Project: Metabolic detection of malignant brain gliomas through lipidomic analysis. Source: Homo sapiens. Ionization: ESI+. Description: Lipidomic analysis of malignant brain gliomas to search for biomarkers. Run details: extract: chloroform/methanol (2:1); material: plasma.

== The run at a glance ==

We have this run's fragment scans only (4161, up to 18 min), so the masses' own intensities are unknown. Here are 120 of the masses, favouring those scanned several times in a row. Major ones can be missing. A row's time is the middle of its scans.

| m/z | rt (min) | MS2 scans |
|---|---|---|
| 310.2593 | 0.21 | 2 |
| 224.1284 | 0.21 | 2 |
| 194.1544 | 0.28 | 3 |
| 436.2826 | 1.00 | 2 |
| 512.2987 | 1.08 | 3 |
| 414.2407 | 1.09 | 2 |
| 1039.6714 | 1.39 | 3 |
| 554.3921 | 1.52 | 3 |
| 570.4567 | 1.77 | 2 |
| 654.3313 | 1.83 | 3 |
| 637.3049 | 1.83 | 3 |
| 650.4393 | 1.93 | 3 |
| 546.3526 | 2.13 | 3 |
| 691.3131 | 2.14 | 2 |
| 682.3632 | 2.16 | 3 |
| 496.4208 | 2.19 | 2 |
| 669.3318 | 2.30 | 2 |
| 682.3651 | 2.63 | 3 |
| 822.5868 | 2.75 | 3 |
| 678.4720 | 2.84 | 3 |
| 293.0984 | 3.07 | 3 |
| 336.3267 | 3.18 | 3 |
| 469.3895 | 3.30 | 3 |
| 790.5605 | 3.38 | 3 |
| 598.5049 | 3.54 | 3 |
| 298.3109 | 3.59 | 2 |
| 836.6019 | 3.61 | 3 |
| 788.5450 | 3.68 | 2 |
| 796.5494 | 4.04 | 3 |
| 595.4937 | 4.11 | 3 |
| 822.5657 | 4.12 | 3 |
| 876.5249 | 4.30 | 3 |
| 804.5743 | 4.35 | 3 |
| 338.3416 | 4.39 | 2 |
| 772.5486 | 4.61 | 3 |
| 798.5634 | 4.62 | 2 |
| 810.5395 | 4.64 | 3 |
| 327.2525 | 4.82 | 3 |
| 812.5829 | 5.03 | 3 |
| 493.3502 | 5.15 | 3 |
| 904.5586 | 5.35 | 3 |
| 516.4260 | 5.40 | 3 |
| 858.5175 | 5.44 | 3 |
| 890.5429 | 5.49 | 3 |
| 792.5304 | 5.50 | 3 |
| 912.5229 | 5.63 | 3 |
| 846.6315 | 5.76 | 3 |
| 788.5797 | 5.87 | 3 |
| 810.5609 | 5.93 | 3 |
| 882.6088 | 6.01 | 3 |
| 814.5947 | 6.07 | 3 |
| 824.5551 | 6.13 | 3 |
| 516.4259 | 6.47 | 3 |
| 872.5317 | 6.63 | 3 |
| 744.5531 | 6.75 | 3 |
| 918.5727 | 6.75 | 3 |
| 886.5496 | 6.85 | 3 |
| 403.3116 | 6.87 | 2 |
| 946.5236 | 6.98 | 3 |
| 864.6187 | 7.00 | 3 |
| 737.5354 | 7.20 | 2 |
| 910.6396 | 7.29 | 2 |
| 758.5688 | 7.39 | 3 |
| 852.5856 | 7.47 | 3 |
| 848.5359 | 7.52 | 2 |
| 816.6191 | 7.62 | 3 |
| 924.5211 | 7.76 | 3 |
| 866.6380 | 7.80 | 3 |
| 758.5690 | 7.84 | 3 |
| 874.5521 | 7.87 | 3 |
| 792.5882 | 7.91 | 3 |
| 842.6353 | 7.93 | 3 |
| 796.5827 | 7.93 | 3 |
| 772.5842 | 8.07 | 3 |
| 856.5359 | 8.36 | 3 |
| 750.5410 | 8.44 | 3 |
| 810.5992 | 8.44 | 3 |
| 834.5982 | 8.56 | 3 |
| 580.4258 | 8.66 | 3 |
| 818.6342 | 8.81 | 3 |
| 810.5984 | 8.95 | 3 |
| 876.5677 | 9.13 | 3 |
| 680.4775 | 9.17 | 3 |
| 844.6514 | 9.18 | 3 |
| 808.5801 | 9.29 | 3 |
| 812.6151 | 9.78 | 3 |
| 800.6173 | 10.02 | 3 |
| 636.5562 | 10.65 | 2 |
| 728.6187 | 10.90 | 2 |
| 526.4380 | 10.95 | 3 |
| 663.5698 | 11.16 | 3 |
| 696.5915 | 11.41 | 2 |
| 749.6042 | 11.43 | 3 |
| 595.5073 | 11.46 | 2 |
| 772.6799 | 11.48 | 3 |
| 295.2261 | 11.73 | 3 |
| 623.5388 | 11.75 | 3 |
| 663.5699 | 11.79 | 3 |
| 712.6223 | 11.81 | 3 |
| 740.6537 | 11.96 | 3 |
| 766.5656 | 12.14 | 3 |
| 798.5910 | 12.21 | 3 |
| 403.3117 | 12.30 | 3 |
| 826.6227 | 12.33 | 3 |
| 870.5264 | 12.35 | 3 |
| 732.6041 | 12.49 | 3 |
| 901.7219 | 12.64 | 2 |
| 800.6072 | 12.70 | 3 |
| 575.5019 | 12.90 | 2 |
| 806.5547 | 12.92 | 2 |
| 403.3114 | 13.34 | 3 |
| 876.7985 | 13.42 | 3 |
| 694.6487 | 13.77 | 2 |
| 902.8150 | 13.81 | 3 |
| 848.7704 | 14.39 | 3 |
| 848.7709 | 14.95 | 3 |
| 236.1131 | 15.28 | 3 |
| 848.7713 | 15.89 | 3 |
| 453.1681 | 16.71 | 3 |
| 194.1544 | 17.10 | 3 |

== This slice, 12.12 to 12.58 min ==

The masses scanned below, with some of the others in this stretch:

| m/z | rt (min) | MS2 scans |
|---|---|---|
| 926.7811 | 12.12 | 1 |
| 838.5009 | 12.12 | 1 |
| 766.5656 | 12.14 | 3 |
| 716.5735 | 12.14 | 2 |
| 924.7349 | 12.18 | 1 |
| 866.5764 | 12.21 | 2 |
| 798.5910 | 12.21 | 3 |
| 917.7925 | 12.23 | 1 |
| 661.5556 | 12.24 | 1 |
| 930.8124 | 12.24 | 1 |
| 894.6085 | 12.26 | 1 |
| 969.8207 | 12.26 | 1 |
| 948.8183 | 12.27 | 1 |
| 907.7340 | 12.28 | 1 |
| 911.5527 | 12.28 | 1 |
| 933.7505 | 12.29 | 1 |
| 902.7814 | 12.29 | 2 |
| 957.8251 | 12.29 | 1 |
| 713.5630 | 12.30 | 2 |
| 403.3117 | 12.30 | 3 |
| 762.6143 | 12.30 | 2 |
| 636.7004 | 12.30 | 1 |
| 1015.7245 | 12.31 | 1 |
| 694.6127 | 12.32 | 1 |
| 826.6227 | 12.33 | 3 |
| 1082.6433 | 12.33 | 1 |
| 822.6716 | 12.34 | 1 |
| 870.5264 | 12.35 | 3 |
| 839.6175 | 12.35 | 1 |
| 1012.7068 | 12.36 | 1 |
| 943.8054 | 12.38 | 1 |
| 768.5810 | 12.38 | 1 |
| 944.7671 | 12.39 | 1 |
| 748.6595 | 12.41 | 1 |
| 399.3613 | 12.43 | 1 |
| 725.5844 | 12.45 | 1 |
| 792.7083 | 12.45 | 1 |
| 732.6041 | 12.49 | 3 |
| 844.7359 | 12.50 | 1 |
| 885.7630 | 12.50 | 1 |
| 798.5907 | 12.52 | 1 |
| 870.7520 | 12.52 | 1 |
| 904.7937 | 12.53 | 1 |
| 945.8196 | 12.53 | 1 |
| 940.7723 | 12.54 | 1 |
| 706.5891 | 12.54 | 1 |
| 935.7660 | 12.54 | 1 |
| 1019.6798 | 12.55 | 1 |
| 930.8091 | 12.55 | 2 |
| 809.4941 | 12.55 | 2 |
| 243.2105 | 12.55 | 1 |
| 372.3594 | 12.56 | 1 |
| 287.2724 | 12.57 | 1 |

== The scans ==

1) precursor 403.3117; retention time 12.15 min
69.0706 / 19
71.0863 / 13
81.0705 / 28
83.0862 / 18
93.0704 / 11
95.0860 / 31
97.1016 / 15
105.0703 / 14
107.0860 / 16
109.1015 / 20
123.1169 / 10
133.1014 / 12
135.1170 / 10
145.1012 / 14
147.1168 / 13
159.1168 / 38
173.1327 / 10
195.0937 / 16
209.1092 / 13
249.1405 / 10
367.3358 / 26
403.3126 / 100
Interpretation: Mass differences fit HCl to 367.3358. Low-mass fragments fit 135.1170 C10H15+, 133.1014 C10H13+, 123.1169 C9H15+, 109.1015 C8H13+, 107.0860 C8H11+, 105.0703 C8H9+, 97.1016 C7H13+, 95.0860 C7H11+, 93.0704 C7H9+, 83.0862 C6H11+, 81.0705 C6H9+, 71.0863 C5H11+, 69.0706 C5H9+. Formula candidates: C28H39N2+ 0.18.

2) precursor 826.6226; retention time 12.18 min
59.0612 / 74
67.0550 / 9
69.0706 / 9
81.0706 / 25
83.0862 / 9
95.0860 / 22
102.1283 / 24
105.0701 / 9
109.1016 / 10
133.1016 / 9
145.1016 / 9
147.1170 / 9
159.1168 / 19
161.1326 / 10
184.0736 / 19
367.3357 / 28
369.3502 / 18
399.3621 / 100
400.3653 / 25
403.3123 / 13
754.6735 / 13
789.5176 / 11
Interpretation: Low-mass fragments fit 161.1326 C12H17+, 147.1170 C11H15+, 145.1016 C11H13+, 133.1016 C10H13+, 109.1016 C8H13+, 105.0701 C8H9+, 102.1283 C6H16N+, 95.0860 C7H11+, 83.0862 C6H11+, 81.0706 C6H9+, 69.0706 C5H9+, 67.0550 C5H7+, 59.0612 C2H7N2+.

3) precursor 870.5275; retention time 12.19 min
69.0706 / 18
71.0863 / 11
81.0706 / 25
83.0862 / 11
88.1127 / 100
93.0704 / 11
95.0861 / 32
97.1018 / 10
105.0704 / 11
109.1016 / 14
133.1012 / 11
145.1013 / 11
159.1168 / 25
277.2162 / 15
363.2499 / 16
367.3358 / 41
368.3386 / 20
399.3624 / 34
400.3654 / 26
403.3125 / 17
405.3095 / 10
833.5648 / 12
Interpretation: Low-mass fragments fit 145.1013 C11H13+, 109.1016 C8H13+, 105.0704 C8H9+, 97.1018 C7H13+, 95.0861 C7H11+, 93.0704 C7H9+, 88.1127 C5H14N+, 83.0862 C6H11+, 81.0706 C6H9+, 71.0863 C5H11+, 69.0706 C5H9+.

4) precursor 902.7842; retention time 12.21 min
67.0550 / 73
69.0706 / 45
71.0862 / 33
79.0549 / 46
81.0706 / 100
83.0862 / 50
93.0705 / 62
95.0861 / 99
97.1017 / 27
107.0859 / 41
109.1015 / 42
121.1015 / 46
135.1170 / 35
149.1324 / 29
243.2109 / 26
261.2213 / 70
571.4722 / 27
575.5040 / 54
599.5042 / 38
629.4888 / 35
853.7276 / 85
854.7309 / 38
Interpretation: Ion formula probably C56H104NO7+. Confidence 0.74.
Peak assignments: 853.7276 C55H97O6+; 599.5042 C39H67O4+; 575.5040 C37H67O4+; 571.4722 C37H63O4+; 261.2213 C18H29O+; 243.2109 C18H27+; 149.1324 C11H17+; 135.1170 C10H15+; 121.1015 C9H13+; 109.1015 C8H13+; 107.0859 C8H11+; 97.1017 C7H13+; 95.0861 C7H11+; 93.0705 C7H9+; 83.0862 C6H11+; 81.0706 C6H9+; 79.0549 C6H7+; 71.0862 C5H11+; 69.0706 C5H9+; 67.0550 C5H7+

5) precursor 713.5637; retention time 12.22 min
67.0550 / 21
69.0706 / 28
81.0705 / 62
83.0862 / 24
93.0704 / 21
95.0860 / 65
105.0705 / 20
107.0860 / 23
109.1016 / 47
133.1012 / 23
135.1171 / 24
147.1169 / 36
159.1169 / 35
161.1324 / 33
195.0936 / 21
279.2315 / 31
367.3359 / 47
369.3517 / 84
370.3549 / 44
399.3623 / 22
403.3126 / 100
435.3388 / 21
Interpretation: Low-mass fragments fit 135.1171 C10H15+, 133.1012 C10H13+, 109.1016 C8H13+, 107.0860 C8H11+, 105.0705 C8H9+, 95.0860 C7H11+, 93.0704 C7H9+, 83.0862 C6H11+, 81.0705 C6H9+, 69.0706 C5H9+, 67.0550 C5H7+.

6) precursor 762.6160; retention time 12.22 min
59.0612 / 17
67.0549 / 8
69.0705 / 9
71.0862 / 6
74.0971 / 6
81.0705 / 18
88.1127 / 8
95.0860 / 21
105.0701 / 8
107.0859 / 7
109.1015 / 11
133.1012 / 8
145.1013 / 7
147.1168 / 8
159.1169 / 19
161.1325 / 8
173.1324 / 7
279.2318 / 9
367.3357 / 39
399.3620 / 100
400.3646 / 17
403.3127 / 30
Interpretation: Low-mass fragments fit 145.1013 C11H13+, 133.1012 C10H13+, 109.1015 C8H13+, 107.0859 C8H11+, 105.0701 C8H9+, 95.0860 C7H11+, 88.1127 C5H14N+, 81.0705 C6H9+, 74.0971 C4H12N+, 71.0862 C5H11+, 69.0705 C5H9+, 67.0549 C5H7+, 59.0612 C2H7N2+.

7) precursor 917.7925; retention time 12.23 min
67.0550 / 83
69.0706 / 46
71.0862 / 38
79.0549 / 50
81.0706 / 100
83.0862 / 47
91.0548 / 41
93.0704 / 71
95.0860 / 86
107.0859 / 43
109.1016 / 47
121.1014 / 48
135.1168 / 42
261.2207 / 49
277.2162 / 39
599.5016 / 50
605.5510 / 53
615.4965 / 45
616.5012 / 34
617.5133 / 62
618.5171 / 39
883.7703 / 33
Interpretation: Ion formula probably C57H106NO7+. What was isolated is the M+1 isotope of that ion. Confidence 0.86.

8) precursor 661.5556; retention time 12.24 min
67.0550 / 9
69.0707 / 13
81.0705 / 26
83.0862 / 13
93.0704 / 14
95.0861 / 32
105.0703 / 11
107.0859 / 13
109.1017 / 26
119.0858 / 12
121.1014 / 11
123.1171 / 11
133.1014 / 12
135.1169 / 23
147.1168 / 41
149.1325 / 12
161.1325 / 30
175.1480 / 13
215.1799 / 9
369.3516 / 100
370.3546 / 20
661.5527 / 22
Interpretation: Tentatively the lipid CE 18:4;O (C45H72O3, [M+H]+). Confidence 0.68.
Peak assignments: 661.5527 C45H73O3+ (precursor); 369.3516 C27H45+; 215.1799 C16H23+; 175.1480 C13H19+; 161.1325 C12H17+; 149.1325 C11H17+; 147.1168 C11H15+; 135.1169 C10H15+; 133.1014 C10H13+; 123.1171 C9H15+; 121.1014 C9H13+; 119.0858 C9H11+; 109.1017 C8H13+; 107.0859 C8H11+; 105.0703 C8H9+; 95.0861 C7H11+; 93.0704 C7H9+; 83.0862 C6H11+; 81.0705 C6H9+; 69.0707 C5H9+; 67.0550 C5H7+

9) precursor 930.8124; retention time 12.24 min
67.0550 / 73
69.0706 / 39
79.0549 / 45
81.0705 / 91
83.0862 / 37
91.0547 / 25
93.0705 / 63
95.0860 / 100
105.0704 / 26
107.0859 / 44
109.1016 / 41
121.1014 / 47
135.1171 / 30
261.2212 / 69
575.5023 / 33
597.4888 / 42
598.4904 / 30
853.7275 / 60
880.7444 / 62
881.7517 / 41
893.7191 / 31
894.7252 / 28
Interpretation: Ion formula probably C58H108NO7+.
Peak assignments: 853.7275 C55H97O6+; 575.5023 C37H67O4+; 261.2212 C18H29O+; 135.1171 C10H15+; 121.1014 C9H13+; 109.1016 C8H13+; 107.0859 C8H11+; 105.0704 C8H9+; 95.0860 C7H11+; 93.0705 C7H9+; 91.0547 C7H7+; 83.0862 C6H11+; 81.0705 C6H9+; 79.0549 C6H7+; 69.0706 C5H9+; 67.0550 C5H7+

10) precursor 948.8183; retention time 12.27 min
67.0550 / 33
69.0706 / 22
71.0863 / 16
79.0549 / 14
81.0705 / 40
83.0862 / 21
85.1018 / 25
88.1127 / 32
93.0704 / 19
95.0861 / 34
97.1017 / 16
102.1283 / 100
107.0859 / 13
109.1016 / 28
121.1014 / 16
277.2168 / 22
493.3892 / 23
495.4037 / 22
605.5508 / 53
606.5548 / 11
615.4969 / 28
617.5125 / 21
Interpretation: Ion formula probably C58H110NO8+. Confidence 0.78.
Peak assignments: 617.5125 C39H69O5+; 605.5508 C39H73O4+; 493.3892 C30H53O5+; 277.2168 C18H29O2+; 121.1014 C9H13+; 109.1016 C8H13+; 107.0859 C8H11+; 97.1017 C7H13+; 95.0861 C7H11+; 93.0704 C7H9+; 85.1018 C6H13+; 83.0862 C6H11+; 81.0705 C6H9+; 79.0549 C6H7+; 71.0863 C5H11+; 69.0706 C5H9+; 67.0550 C5H7+

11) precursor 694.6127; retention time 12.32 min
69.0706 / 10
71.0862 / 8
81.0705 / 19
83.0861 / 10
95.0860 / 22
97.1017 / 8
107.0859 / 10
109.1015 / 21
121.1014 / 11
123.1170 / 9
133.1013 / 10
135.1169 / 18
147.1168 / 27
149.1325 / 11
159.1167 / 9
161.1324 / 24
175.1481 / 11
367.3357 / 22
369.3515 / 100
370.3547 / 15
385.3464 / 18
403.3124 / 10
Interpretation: Likely formula C46H76O3 ([M+NH4]+, ion C46H80NO3+). Confidence 0.99. Class: Steroids and steroid derivatives.
Peak assignments: 385.3464 C27H45O+; 369.3515 C27H45+; 367.3357 C27H43+; 175.1481 C13H19+; 161.1324 C12H17+; 159.1167 C12H15+; 149.1325 C11H17+; 147.1168 C11H15+; 135.1169 C10H15+; 133.1013 C10H13+; 123.1170 C9H15+; 121.1014 C9H13+; 109.1015 C8H13+; 107.0859 C8H11+; 97.1017 C7H13+; 95.0860 C7H11+; 83.0861 C6H11+; 81.0705 C6H9+; 71.0862 C5H11+; 69.0706 C5H9+

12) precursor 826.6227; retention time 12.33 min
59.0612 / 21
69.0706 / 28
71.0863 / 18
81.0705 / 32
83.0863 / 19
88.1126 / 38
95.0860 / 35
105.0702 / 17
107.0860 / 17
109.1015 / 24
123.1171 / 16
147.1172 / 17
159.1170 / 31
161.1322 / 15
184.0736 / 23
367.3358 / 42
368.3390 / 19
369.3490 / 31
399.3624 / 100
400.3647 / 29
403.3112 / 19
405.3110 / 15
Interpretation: Low-mass fragments fit 159.1170 C12H15+, 147.1172 C11H15+, 123.1171 C9H15+, 109.1015 C8H13+, 107.0860 C8H11+, 105.0702 C8H9+, 95.0860 C7H11+, 88.1126 C5H14N+, 83.0863 C6H11+, 81.0705 C6H9+, 71.0863 C5H11+, 69.0706 C5H9+, 59.0612 C2H7N2+.

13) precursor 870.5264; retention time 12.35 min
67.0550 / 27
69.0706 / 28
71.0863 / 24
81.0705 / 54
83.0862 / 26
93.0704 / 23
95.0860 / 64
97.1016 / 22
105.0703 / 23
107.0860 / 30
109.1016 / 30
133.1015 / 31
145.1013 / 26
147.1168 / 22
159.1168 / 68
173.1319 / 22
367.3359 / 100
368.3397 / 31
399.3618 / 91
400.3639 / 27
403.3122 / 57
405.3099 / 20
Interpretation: Low-mass fragments fit 145.1013 C11H13+, 133.1015 C10H13+, 109.1016 C8H13+, 107.0860 C8H11+, 105.0703 C8H9+, 97.1016 C7H13+, 95.0860 C7H11+, 93.0704 C7H9+, 83.0862 C6H11+, 81.0705 C6H9+, 71.0863 C5H11+, 69.0706 C5H9+, 67.0550 C5H7+.

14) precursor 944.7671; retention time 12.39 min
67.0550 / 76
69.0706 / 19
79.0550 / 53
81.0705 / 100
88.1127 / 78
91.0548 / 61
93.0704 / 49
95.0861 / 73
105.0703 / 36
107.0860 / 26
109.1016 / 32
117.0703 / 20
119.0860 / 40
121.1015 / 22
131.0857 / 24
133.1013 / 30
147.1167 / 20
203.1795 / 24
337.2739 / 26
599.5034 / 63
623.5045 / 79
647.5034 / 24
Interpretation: The ion is C61H102NO6+. Confidence 1.00. Class: Glycerolipids.
Peak assignments: 647.5034 C43H67O4+; 623.5045 C41H67O4+; 599.5034 C39H67O4+; 337.2739 C21H37O3+; 203.1795 C15H23+; 147.1167 C11H15+; 133.1013 C10H13+; 131.0857 C10H11+; 121.1015 C9H13+; 119.0860 C9H11+; 117.0703 C9H9+; 109.1016 C8H13+; 107.0860 C8H11+; 105.0703 C8H9+; 95.0861 C7H11+; 93.0704 C7H9+; 91.0548 C7H7+; 81.0705 C6H9+; 79.0550 C6H7+; 69.0706 C5H9+; 67.0550 C5H7+

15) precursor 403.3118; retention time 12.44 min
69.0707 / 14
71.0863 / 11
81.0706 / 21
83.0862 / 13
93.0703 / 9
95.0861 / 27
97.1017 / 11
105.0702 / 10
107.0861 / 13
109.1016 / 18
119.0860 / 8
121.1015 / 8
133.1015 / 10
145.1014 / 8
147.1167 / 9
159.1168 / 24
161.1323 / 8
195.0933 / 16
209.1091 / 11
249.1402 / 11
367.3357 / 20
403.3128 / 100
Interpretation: Mass differences fit HCl to 367.3357. Low-mass fragments fit 145.1014 C11H13+, 133.1015 C10H13+, 121.1015 C9H13+, 119.0860 C9H11+, 109.1016 C8H13+, 107.0861 C8H11+, 105.0702 C8H9+, 97.1017 C7H13+, 95.0861 C7H11+, 93.0703 C7H9+, 83.0862 C6H11+, 81.0706 C6H9+, 71.0863 C5H11+, 69.0707 C5H9+. Formula candidates: C28H39N2+ 0.14.

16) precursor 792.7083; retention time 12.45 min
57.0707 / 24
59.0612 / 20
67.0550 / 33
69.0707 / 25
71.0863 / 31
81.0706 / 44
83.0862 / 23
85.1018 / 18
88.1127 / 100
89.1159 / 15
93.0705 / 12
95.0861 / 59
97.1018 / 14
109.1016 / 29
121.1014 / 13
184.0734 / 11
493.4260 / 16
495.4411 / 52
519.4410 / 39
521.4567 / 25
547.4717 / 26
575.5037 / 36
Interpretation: The ion is C49H94NO6+. Confidence 0.99. Class: Glycerolipids.
Peak assignments: 575.5037 C37H67O4+; 547.4717 C35H63O4+; 521.4567 C33H61O4+; 519.4410 C33H59O4+; 495.4411 C31H59O4+; 493.4260 C31H57O4+; 121.1014 C9H13+; 109.1016 C8H13+; 97.1018 C7H13+; 95.0861 C7H11+; 93.0705 C7H9+; 85.1018 C6H13+; 83.0862 C6H11+; 81.0706 C6H9+; 71.0863 C5H11+; 69.0707 C5H9+; 67.0550 C5H7+; 57.0707 C4H9+

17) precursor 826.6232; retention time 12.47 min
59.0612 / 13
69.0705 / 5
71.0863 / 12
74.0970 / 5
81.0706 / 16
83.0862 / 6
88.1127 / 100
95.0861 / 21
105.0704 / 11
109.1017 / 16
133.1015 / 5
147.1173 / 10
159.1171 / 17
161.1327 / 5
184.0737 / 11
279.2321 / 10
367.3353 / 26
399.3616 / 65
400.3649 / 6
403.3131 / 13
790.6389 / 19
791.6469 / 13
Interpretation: Low-mass fragments fit 161.1327 C12H17+, 159.1171 C12H15+, 147.1173 C11H15+, 133.1015 C10H13+, 109.1017 C8H13+, 105.0704 C8H9+, 95.0861 C7H11+, 88.1127 C5H14N+, 83.0862 C6H11+, 81.0706 C6H9+, 74.0970 C4H12N+, 71.0863 C5H11+, 69.0705 C5H9+, 59.0612 C2H7N2+.

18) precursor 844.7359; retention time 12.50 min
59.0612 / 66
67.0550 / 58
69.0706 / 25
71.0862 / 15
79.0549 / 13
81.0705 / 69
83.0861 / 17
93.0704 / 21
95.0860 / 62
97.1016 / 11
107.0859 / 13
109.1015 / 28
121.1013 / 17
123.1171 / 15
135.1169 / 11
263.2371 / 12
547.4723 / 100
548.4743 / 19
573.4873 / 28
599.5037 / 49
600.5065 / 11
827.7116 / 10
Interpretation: triacylglycerol; TG 50:4; C53H94O6; [M+NH4]+. Only the total of carbons and double bonds is known.
Peak assignments: 827.7116 C53H95O6+ loss of NH3; 599.5037 C39H67O4+; 573.4873 C37H65O4+; 547.4723 C35H63O4+; 263.2371 C18H31O+; 135.1169 C10H15+; 123.1171 C9H15+; 121.1013 C9H13+; 109.1015 C8H13+; 107.0859 C8H11+; 97.1016 C7H13+; 95.0860 C7H11+; 93.0704 C7H9+; 83.0861 C6H11+; 81.0705 C6H9+; 79.0549 C6H7+; 71.0862 C5H11+; 69.0706 C5H9+; 67.0550 C5H7+

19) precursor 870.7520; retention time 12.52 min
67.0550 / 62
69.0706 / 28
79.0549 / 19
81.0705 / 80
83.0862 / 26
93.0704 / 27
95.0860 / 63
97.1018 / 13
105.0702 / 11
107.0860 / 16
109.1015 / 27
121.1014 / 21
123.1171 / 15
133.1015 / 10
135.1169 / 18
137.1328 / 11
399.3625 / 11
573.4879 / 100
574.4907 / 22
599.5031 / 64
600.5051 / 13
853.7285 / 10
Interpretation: Level 3: TG 52:5 | C55H96O6 | [M+NH4]+.
Peak assignments: 853.7285 C55H97O6+ loss of NH3; 599.5031 C39H67O4+; 573.4879 C37H65O4+; 399.3625 C28H47O+; 137.1328 C10H17+; 135.1169 C10H15+; 133.1015 C10H13+; 123.1171 C9H15+; 121.1014 C9H13+; 109.1015 C8H13+; 107.0860 C8H11+; 105.0702 C8H9+; 97.1018 C7H13+; 95.0860 C7H11+; 93.0704 C7H9+; 83.0862 C6H11+; 81.0705 C6H9+; 79.0549 C6H7+; 69.0706 C5H9+; 67.0550 C5H7+

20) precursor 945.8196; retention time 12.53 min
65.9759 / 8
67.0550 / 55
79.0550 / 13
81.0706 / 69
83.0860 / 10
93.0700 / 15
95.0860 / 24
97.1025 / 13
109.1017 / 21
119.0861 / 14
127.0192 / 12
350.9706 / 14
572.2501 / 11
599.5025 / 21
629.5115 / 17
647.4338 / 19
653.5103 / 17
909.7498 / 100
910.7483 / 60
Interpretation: Ion formula probably C58H109N2O7+. Another ion of the same compound would help confirm this. Confidence 0.81.
Peak assignments: 653.5103 C37H69N2O7+; 629.5115 C35H69N2O7+; 119.0861 C9H11+; 109.1017 C8H13+; 97.1025 C7H13+; 95.0860 C7H11+; 93.0700 C7H9+; 83.0860 C6H11+; 81.0706 C6H9+; 79.0550 C6H7+; 67.0550 C5H7+

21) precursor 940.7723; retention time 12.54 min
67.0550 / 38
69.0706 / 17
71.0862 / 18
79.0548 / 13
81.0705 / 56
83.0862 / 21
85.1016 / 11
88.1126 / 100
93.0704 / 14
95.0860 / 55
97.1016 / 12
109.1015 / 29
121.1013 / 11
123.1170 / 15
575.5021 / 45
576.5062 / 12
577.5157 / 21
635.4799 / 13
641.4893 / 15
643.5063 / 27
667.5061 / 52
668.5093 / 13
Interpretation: Low-mass fragments fit 123.1170 C9H15+, 121.1013 C9H13+, 109.1015 C8H13+, 97.1016 C7H13+, 95.0860 C7H11+, 93.0704 C7H9+, 88.1126 C5H14N+, 85.1016 C6H13+, 83.0862 C6H11+, 81.0705 C6H9+, 79.0548 C6H7+, 71.0862 C5H11+, 69.0706 C5H9+, 67.0550 C5H7+.

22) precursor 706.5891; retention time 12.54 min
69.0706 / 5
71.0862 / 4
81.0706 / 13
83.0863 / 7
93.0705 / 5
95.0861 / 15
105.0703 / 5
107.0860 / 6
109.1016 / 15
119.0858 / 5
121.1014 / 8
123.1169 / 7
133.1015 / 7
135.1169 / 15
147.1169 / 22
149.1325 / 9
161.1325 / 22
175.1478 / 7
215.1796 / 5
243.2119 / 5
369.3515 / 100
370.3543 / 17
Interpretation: Low-mass fragments fit 149.1325 C11H17+, 147.1169 C11H15+, 135.1169 C10H15+, 133.1015 C10H13+, 123.1169 C9H15+, 121.1014 C9H13+, 109.1016 C8H13+, 107.0860 C8H11+, 105.0703 C8H9+, 95.0861 C7H11+, 93.0705 C7H9+, 83.0863 C6H11+, 81.0706 C6H9+, 69.0706 C5H9+. Formula candidates: C50H76NO+ 0.13.

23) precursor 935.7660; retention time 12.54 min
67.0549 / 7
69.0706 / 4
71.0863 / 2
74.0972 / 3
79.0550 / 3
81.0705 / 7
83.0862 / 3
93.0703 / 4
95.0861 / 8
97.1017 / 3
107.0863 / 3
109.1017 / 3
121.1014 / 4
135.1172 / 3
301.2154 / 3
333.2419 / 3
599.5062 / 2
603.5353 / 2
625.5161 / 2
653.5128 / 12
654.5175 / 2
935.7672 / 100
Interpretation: Ion formula probably C58H104NaO7+. Confidence 0.74.
Peak assignments: 935.7672 C58H104NaO7+ (precursor); 625.5161 C39H70NaO4+; 135.1172 C10H15+; 121.1014 C9H13+; 109.1017 C8H13+; 107.0863 C8H11+; 97.1017 C7H13+; 95.0861 C7H11+; 93.0703 C7H9+; 83.0862 C6H11+; 81.0705 C6H9+; 79.0550 C6H7+; 71.0863 C5H11+; 69.0706 C5H9+; 67.0549 C5H7+

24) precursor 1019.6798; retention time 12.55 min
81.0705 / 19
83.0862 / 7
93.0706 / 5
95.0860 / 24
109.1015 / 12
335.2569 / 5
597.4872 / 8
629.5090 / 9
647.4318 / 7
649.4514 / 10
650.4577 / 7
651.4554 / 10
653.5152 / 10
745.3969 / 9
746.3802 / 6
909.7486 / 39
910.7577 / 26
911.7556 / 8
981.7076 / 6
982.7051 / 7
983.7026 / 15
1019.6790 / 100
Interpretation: Low-mass fragments fit 109.1015 C8H13+, 95.0860 C7H11+, 93.0706 C7H9+, 83.0862 C6H11+, 81.0705 C6H9+.

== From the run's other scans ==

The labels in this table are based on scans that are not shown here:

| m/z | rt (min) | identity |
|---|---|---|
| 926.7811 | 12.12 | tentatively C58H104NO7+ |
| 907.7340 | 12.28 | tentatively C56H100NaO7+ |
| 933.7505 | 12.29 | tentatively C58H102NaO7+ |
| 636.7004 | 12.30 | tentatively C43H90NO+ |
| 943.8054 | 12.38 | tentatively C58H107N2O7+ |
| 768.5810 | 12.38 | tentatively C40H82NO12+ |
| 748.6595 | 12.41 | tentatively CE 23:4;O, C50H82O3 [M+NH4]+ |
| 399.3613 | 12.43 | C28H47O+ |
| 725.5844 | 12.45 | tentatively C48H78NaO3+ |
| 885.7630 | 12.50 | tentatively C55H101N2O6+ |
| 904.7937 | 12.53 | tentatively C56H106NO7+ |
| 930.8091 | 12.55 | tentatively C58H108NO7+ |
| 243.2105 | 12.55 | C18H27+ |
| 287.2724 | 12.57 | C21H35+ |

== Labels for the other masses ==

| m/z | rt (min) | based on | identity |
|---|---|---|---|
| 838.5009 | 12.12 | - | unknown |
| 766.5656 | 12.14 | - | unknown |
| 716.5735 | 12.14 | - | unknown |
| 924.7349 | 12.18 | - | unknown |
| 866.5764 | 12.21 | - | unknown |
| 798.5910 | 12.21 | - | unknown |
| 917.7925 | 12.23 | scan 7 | perhaps an isotope peak of C57H106NO7+ |
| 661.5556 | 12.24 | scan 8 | tentatively CE 18:4;O, C45H72O3 [M+H]+ |
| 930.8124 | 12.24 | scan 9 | tentatively C58H108NO7+ |
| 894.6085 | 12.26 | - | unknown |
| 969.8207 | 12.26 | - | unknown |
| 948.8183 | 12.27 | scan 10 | tentatively C58H110NO8+ |
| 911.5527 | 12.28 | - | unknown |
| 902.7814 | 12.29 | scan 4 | tentatively C56H104NO7+ |
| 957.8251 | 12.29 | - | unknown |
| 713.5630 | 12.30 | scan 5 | unknown |
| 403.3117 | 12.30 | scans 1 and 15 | unknown |
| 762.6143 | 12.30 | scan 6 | unknown |
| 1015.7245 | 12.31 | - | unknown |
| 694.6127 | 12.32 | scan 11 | probably C46H76O3 [M+NH4]+ |
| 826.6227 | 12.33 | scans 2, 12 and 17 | unknown |
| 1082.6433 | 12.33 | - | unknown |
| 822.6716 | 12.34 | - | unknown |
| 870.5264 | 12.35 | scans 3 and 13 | unknown |
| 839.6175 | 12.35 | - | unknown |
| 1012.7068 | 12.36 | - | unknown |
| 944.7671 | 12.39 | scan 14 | C61H102NO6+ |
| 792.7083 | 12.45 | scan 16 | C49H94NO6+ |
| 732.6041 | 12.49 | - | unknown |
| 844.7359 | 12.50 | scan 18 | TG 50:4, C53H94O6 [M+NH4]+ |
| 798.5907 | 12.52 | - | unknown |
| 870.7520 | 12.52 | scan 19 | TG 52:5, C55H96O6 [M+NH4]+ |
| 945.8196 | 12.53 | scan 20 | tentatively C58H109N2O7+ |
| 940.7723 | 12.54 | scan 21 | unknown |
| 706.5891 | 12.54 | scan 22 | unknown |
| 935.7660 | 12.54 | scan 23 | tentatively C58H104NaO7+ |
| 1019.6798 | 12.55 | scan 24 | unknown |
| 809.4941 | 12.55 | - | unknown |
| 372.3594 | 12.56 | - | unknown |